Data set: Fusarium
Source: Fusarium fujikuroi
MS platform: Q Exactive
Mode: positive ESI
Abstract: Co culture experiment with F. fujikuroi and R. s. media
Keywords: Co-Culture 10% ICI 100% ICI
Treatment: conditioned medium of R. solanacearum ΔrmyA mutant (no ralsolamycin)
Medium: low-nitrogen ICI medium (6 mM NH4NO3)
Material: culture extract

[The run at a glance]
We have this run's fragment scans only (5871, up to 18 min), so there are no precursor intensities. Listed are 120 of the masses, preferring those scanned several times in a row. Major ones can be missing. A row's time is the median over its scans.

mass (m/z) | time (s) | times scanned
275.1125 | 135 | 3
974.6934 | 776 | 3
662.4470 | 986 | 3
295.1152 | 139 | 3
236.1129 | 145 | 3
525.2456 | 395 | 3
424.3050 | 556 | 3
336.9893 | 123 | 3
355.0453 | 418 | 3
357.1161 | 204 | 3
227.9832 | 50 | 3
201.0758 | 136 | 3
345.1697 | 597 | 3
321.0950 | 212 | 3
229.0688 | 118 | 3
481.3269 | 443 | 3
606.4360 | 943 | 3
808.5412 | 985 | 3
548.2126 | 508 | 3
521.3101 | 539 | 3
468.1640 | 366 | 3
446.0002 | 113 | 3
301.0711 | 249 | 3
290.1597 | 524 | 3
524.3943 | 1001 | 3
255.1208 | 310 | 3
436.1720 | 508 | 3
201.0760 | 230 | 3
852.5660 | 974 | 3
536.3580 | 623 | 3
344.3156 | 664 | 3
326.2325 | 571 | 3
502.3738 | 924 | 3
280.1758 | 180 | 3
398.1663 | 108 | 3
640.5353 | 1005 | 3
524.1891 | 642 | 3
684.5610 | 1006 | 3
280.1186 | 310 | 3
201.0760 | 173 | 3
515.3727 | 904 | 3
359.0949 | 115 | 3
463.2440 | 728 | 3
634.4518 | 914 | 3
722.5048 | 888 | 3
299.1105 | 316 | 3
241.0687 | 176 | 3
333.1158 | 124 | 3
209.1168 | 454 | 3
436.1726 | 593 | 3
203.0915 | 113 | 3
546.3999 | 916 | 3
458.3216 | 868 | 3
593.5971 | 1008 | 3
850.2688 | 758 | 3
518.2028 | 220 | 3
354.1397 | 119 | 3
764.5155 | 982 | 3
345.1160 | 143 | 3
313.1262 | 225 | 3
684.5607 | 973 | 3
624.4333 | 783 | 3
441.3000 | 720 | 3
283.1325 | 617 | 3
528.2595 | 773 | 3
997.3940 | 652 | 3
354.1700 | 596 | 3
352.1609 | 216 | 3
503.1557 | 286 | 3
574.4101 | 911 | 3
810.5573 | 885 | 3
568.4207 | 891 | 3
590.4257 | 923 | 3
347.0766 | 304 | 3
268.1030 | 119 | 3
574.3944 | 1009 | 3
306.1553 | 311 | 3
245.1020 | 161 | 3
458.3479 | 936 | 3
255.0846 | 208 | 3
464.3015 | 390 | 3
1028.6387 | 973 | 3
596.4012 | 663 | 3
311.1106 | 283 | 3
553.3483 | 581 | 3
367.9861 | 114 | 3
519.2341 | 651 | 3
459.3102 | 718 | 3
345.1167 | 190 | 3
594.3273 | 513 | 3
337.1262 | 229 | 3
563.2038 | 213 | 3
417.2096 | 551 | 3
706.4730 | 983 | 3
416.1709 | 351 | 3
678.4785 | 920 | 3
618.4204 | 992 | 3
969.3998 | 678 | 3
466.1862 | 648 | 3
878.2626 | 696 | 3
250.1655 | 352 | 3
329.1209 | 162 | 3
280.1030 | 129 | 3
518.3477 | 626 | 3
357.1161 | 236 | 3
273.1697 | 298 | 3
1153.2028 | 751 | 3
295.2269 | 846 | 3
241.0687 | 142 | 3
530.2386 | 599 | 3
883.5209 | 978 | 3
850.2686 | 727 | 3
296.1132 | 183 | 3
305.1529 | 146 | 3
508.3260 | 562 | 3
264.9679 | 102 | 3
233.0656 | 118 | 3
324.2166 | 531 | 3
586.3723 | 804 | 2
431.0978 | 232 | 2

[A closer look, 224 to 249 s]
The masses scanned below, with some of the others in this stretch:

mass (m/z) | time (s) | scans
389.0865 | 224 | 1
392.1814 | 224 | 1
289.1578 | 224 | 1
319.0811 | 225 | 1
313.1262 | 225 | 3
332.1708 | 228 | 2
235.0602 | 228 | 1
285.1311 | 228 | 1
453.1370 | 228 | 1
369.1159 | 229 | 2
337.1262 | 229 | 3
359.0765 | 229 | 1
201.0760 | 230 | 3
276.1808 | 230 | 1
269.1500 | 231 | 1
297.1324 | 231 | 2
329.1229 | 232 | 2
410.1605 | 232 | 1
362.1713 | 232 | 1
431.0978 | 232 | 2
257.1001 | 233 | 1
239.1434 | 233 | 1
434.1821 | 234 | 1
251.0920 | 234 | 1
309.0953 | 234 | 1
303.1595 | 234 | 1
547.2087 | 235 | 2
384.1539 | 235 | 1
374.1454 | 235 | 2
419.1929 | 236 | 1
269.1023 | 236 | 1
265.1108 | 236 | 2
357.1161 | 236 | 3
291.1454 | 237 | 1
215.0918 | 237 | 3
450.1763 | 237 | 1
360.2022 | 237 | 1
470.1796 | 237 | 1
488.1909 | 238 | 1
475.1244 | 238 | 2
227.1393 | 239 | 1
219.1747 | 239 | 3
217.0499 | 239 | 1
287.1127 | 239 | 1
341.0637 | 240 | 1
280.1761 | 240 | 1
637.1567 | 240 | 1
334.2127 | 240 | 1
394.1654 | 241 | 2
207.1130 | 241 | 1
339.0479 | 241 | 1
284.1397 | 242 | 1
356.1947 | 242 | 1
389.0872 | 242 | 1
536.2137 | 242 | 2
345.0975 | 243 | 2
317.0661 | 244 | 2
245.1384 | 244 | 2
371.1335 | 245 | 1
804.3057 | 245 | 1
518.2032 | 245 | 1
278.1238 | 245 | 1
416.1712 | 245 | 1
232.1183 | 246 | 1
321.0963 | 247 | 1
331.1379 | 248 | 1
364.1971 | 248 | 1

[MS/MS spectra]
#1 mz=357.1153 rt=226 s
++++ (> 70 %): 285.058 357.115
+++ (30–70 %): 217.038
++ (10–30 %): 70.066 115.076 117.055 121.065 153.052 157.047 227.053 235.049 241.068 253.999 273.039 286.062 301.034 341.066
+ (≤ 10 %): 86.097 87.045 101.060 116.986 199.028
Reads as metal adduct ion. (p = 0.54)

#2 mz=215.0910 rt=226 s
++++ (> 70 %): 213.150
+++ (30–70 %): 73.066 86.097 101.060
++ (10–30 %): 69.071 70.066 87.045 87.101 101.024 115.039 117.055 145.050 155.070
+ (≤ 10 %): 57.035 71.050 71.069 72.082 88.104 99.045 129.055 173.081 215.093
Mass differences fit C2H4O2 to 155.070. Low-mass fragments fit 115.039 C5H7O3+, 101.060 C5H9O2+, 87.045 C4H7O2+, 73.066 C4H9O+, 69.071 C5H9+. Formula: undetermined. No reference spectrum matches.

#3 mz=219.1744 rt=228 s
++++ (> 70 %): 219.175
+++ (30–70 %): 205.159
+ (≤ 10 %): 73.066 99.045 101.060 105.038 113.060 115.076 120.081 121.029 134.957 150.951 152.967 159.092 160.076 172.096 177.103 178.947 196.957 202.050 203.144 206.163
Low-mass fragments fit 73.066 C4H9O+. Tentative formulas, best first: C15H23O+ 0.08. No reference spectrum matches.

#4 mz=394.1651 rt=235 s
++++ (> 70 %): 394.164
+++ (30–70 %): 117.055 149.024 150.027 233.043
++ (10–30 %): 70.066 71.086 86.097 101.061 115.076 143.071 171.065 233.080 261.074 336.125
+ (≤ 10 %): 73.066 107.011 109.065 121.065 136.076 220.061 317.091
Low-mass fragments fit 117.055 C5H9O3+, 115.076 C6H11O2+, 101.061 C5H9O2+, 86.097 C5H12N+, 71.086 C5H11+. Formula: undetermined. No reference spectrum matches.

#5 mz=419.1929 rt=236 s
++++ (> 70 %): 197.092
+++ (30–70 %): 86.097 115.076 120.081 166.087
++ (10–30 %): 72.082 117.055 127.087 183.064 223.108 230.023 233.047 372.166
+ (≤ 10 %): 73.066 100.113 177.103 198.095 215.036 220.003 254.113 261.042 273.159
Low-mass fragments fit 120.081 C8H10N+, 117.055 C5H9O3+, 115.076 C6H11O2+, 86.097 C5H12N+, 73.066 C4H9O+. Formula: undetermined. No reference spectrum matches.

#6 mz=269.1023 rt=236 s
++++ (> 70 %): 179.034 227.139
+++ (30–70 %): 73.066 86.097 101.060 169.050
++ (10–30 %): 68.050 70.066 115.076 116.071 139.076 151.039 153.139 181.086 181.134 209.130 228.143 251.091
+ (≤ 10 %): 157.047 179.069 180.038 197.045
Low-mass fragments fit 116.071 C5H10NO2+, 101.060 C5H9O2+, 86.097 C5H12N+, 73.066 C4H9O+, 70.066 C4H8N+. Formula: undetermined. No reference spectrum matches.

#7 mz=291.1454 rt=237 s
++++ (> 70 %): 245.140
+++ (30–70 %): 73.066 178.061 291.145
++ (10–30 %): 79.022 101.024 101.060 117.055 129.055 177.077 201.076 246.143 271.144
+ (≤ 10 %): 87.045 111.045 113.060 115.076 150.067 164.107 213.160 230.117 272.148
Level 4: C14H18N4O3 | [M+H]+.

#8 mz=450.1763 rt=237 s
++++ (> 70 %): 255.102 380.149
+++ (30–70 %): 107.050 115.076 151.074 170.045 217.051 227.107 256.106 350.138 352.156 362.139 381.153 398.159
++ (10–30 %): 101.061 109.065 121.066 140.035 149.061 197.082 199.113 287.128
Assigned product ions: 255.102 C16H15O3+, 227.107 C15H15O2+. Tentative composition C22H28NO9+. (p = 0.58)

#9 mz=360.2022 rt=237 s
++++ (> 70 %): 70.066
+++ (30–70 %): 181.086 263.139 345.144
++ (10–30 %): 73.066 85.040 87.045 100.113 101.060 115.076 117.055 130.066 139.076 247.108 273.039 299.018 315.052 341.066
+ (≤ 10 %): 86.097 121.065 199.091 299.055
Low-mass fragments fit 117.055 C5H9O3+, 100.113 C6H14N+, 87.045 C4H7O2+, 85.040 C3H5N2O+, 70.066 C4H8N+. Formula: undetermined. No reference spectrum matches.

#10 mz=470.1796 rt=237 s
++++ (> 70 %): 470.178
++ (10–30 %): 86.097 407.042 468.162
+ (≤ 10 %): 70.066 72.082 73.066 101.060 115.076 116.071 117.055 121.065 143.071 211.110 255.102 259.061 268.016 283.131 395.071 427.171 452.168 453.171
Low-mass fragments fit 117.055 C5H9O3+, 101.060 C5H9O2+, 86.097 C5H12N+, 73.066 C4H9O+, 70.066 C4H8N+. Formula: undetermined. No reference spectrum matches.

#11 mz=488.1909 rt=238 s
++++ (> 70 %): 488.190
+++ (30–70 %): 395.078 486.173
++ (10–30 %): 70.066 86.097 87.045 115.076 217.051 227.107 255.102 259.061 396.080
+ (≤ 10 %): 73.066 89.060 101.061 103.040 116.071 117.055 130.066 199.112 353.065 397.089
Low-mass fragments fit 130.066 C9H8N+, 115.076 C6H11O2+, 101.061 C5H9O2+, 87.045 C4H7O2+, 86.097 C5H12N+. Formula: undetermined. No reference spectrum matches.

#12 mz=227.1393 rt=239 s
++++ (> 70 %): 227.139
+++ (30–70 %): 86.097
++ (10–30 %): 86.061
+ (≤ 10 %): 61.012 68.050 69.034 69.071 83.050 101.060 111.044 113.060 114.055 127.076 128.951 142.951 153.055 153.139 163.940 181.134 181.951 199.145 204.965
Fragments: 199.145 C10H19N2O2+, 181.134 C10H17N2O+, 114.055 C5H8NO2+, 113.060 C6H9O2+, 86.097 C5H12N+, 86.061 C4H8NO+. Composition C11H19N2O3+; not identified further. (p = 0.99) Class: Carboxylic acids and derivatives.

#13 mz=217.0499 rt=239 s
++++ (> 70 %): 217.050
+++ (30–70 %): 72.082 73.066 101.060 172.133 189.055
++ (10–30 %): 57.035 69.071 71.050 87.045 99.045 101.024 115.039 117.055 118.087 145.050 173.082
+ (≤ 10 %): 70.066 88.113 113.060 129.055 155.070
Mass differences fit CO to 189.055. Low-mass fragments fit 101.024 C4H5O3+, 99.045 C5H7O2+, 87.045 C4H7O2+, 73.066 C4H9O+, 72.082 C4H10N+. Formula: undetermined. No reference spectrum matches.

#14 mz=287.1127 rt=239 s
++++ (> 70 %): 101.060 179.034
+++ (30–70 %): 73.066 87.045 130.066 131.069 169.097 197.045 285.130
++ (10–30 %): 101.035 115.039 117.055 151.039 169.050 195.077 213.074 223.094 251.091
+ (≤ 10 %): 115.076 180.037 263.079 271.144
Tentative composition C13H19O7+. A better scan would help confirm this.

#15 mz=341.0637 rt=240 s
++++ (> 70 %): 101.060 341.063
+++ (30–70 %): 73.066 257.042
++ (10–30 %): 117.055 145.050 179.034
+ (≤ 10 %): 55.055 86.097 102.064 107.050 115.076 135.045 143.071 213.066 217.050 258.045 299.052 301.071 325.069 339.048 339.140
Low-mass fragments fit 117.055 C5H9O3+, 107.050 C7H7O+, 101.060 C5H9O2+, 86.097 C5H12N+, 73.066 C4H9O+. Tentative formulas, best first: C16H14NaO7+ 0.17; C10H17N2O9S+ 0.08. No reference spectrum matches.

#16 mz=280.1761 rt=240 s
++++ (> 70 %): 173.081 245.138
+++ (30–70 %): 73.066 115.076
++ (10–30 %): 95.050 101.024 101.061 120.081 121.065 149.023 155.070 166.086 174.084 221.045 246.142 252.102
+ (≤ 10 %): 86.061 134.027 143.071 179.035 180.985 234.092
Low-mass fragments fit 115.076 C6H11O2+, 101.061 C5H9O2+, 86.061 C4H8NO+, 73.066 C4H9O+. Tentative formulas, best first: C12H26NO6+ 0.43. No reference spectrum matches.

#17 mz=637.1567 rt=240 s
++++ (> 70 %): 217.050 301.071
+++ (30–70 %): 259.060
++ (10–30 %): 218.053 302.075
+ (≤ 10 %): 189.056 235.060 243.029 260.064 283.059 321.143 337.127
Peaks explained: 301.071 C16H13O6+, 259.060 C14H11O5+, 217.050 C12H9O4+. Tentative composition C32H29O14+. (p = 0.67)

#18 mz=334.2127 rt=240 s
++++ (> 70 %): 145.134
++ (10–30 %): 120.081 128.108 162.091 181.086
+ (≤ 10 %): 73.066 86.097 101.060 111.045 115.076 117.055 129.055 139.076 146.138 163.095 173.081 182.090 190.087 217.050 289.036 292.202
Fragments: 162.091 C10H12NO+, 145.134 C7H17N2O+. Level 4: C18H27N3O3 | [M+H]+.

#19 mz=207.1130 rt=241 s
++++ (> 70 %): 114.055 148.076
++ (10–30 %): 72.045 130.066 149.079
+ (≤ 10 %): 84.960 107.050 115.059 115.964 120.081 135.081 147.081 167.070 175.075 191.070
Fragments: 148.076 C9H10NO+, 130.066 C9H8N+, 114.055 C5H8NO2+, 72.045 C3H6NO+. [M+H]+ of C11H14N2O2; best candidate, uncertain: N-Acetylkynuramine, CC(=O)NCCC(=O)c1ccccc1N. (p = 0.64).
Ranked candidates for C11H14N2O2 [M+H]+: N-Acetylkynuramine, CC(=O)NCCC(=O)c1ccccc1N: 0.64; not listed: 0.36

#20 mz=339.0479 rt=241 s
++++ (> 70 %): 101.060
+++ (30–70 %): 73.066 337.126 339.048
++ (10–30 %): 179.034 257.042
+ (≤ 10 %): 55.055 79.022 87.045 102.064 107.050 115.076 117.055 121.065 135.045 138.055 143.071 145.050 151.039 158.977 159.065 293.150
Low-mass fragments fit 143.071 C7H11O3+, 117.055 C5H9O3+, 107.050 C7H7O+, 101.060 C5H9O2+, 73.066 C4H9O+. Formula: undetermined. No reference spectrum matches.

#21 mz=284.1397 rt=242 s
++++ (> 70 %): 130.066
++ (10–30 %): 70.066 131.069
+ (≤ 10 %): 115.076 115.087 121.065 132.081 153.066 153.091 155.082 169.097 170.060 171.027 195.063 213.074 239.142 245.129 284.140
Characteristic ions: 130.066 indolylmethyl (quinolinium). [M+H]+ of C16H17N3O2. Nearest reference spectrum cyclo(L-Trp-L-Pro), O=C1NC(Cc2c[nH]c3ccccc23)C(=O)N2CCCC12; the fit is partial, so an isomer is as likely. Compound class: Organic acids and derivatives > Carboxylic acids and derivatives.

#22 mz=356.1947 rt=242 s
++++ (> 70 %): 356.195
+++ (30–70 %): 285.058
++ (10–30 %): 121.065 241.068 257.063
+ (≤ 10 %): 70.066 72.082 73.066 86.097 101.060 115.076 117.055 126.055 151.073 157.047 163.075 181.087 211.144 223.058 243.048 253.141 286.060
Appears at about the same time as scan 18, and the two masses fit one molecule, C18H27N3O3, as [M+H]+ there and [M+Na]+ here. Without that clue: Low-mass fragments fit 126.055 C6H8NO2+, 121.065 C8H9O+, 117.055 C5H9O3+, 101.060 C5H9O2+, 70.066 C4H8N+. Formula: undetermined. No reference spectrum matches.

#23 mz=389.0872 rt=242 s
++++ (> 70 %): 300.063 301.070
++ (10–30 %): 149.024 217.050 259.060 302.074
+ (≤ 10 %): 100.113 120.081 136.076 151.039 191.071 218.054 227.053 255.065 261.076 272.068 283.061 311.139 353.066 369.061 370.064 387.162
Low-mass fragments fit 120.081 C8H10N+. Formula: undetermined. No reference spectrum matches.

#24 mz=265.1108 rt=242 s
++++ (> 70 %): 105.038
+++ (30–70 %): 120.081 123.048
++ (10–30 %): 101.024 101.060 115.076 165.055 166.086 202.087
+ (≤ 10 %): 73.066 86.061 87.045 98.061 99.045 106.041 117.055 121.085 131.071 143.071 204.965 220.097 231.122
Low-mass fragments fit 120.081 C8H10N+, 115.076 C6H11O2+, 101.060 C5H9O2+, 101.024 C4H5O3+, 98.061 C5H8NO+. Formula: undetermined. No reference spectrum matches.

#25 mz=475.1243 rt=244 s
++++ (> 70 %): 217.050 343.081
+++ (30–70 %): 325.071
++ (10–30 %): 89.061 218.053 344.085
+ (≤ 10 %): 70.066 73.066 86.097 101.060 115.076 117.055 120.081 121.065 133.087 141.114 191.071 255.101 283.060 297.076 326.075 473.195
Low-mass fragments fit 115.076 C6H11O2+, 89.061 C4H9O2+, 86.097 C5H12N+. Formula: undetermined. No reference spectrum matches.

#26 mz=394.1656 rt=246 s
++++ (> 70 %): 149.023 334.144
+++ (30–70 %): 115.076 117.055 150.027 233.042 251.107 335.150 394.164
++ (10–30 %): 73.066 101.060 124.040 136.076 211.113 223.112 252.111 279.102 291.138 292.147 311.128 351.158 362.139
Low-mass fragments fit 124.040 C6H6NO2+, 117.055 C5H9O3+, 115.076 C6H11O2+, 101.060 C5H9O2+, 73.066 C4H9O+. Formula: undetermined. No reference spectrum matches.

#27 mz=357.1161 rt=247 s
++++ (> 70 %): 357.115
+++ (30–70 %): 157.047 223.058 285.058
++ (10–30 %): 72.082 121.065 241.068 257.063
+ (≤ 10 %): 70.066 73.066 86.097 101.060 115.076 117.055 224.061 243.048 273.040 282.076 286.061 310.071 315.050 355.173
Low-mass fragments fit 121.065 C8H9O+, 117.055 C5H9O3+, 115.076 C6H11O2+, 86.097 C5H12N+, 72.082 C4H10N+. Formula: undetermined. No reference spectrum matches.

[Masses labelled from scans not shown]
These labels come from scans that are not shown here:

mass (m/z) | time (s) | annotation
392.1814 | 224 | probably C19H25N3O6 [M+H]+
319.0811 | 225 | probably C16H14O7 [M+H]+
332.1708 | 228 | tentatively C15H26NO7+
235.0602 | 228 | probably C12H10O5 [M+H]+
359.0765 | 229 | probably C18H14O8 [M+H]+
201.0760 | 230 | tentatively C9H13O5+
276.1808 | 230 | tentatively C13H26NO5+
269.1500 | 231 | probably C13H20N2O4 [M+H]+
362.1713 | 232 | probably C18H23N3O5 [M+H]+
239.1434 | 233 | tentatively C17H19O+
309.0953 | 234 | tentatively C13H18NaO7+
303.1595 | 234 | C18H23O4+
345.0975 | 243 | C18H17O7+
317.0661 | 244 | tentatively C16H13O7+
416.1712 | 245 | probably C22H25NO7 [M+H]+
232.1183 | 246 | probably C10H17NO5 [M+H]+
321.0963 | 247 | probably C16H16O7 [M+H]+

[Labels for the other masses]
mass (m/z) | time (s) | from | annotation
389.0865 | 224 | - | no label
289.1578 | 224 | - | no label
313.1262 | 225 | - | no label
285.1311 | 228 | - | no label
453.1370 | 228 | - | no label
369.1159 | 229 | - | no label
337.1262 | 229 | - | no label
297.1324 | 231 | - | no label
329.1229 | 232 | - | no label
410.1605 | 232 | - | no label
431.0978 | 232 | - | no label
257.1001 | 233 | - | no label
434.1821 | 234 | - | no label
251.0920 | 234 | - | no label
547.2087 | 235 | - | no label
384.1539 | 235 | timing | probably [M+Na]+ of the molecule that gives 362.1713 (C18H23N3O5)
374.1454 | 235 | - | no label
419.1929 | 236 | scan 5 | no label
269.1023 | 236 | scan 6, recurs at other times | no label (perhaps background, or a peak's tail)
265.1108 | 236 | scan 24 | no label
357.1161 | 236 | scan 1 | probably a metal adduct ion
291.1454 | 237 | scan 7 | probably C14H18N4O3 [M+H]+
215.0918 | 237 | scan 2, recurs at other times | no label (perhaps background, or a peak's tail)
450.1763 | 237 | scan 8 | tentatively C22H28NO9+
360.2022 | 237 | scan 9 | no label
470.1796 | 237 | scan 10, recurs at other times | no label (perhaps background, or a peak's tail)
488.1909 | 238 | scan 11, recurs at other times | no label (perhaps background, or a peak's tail)
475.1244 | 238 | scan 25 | no label
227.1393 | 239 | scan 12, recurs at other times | C11H19N2O3+ (perhaps background, or a peak's tail)
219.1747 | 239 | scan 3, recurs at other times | no label (perhaps background, or a peak's tail)
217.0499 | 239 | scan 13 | no label
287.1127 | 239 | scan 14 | tentatively C13H19O7+
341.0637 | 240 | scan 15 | no label
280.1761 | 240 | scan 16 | no label
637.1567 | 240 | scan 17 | tentatively C32H29O14+
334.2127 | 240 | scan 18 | probably C18H27N3O3 [M+H]+
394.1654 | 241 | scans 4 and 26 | no label
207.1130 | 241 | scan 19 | tentatively N-Acetylkynuramine, C11H14N2O2 [M+H]+
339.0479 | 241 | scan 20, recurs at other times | no label (perhaps background, or a peak's tail)
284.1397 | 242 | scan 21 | tentatively cyclo(L-Trp-L-Pro) or an isomer, C16H17N3O2 [M+H]+
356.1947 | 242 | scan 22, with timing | probably [M+Na]+ of the molecule that gives 334.2127 (C18H27N3O3)
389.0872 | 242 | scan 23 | no label
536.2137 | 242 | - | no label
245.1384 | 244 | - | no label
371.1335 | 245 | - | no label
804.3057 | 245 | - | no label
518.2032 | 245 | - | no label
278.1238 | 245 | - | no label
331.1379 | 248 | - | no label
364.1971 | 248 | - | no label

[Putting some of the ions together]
- At 232 s, 2 masses probably come from one molecule, C18H23N3O5: 362.1713 [M+H]+ and 384.1539 [M+Na]+.
- At 240 s, 2 masses probably come from one molecule, C18H27N3O3: 334.2127 [M+H]+ and 356.1947 [M+Na]+.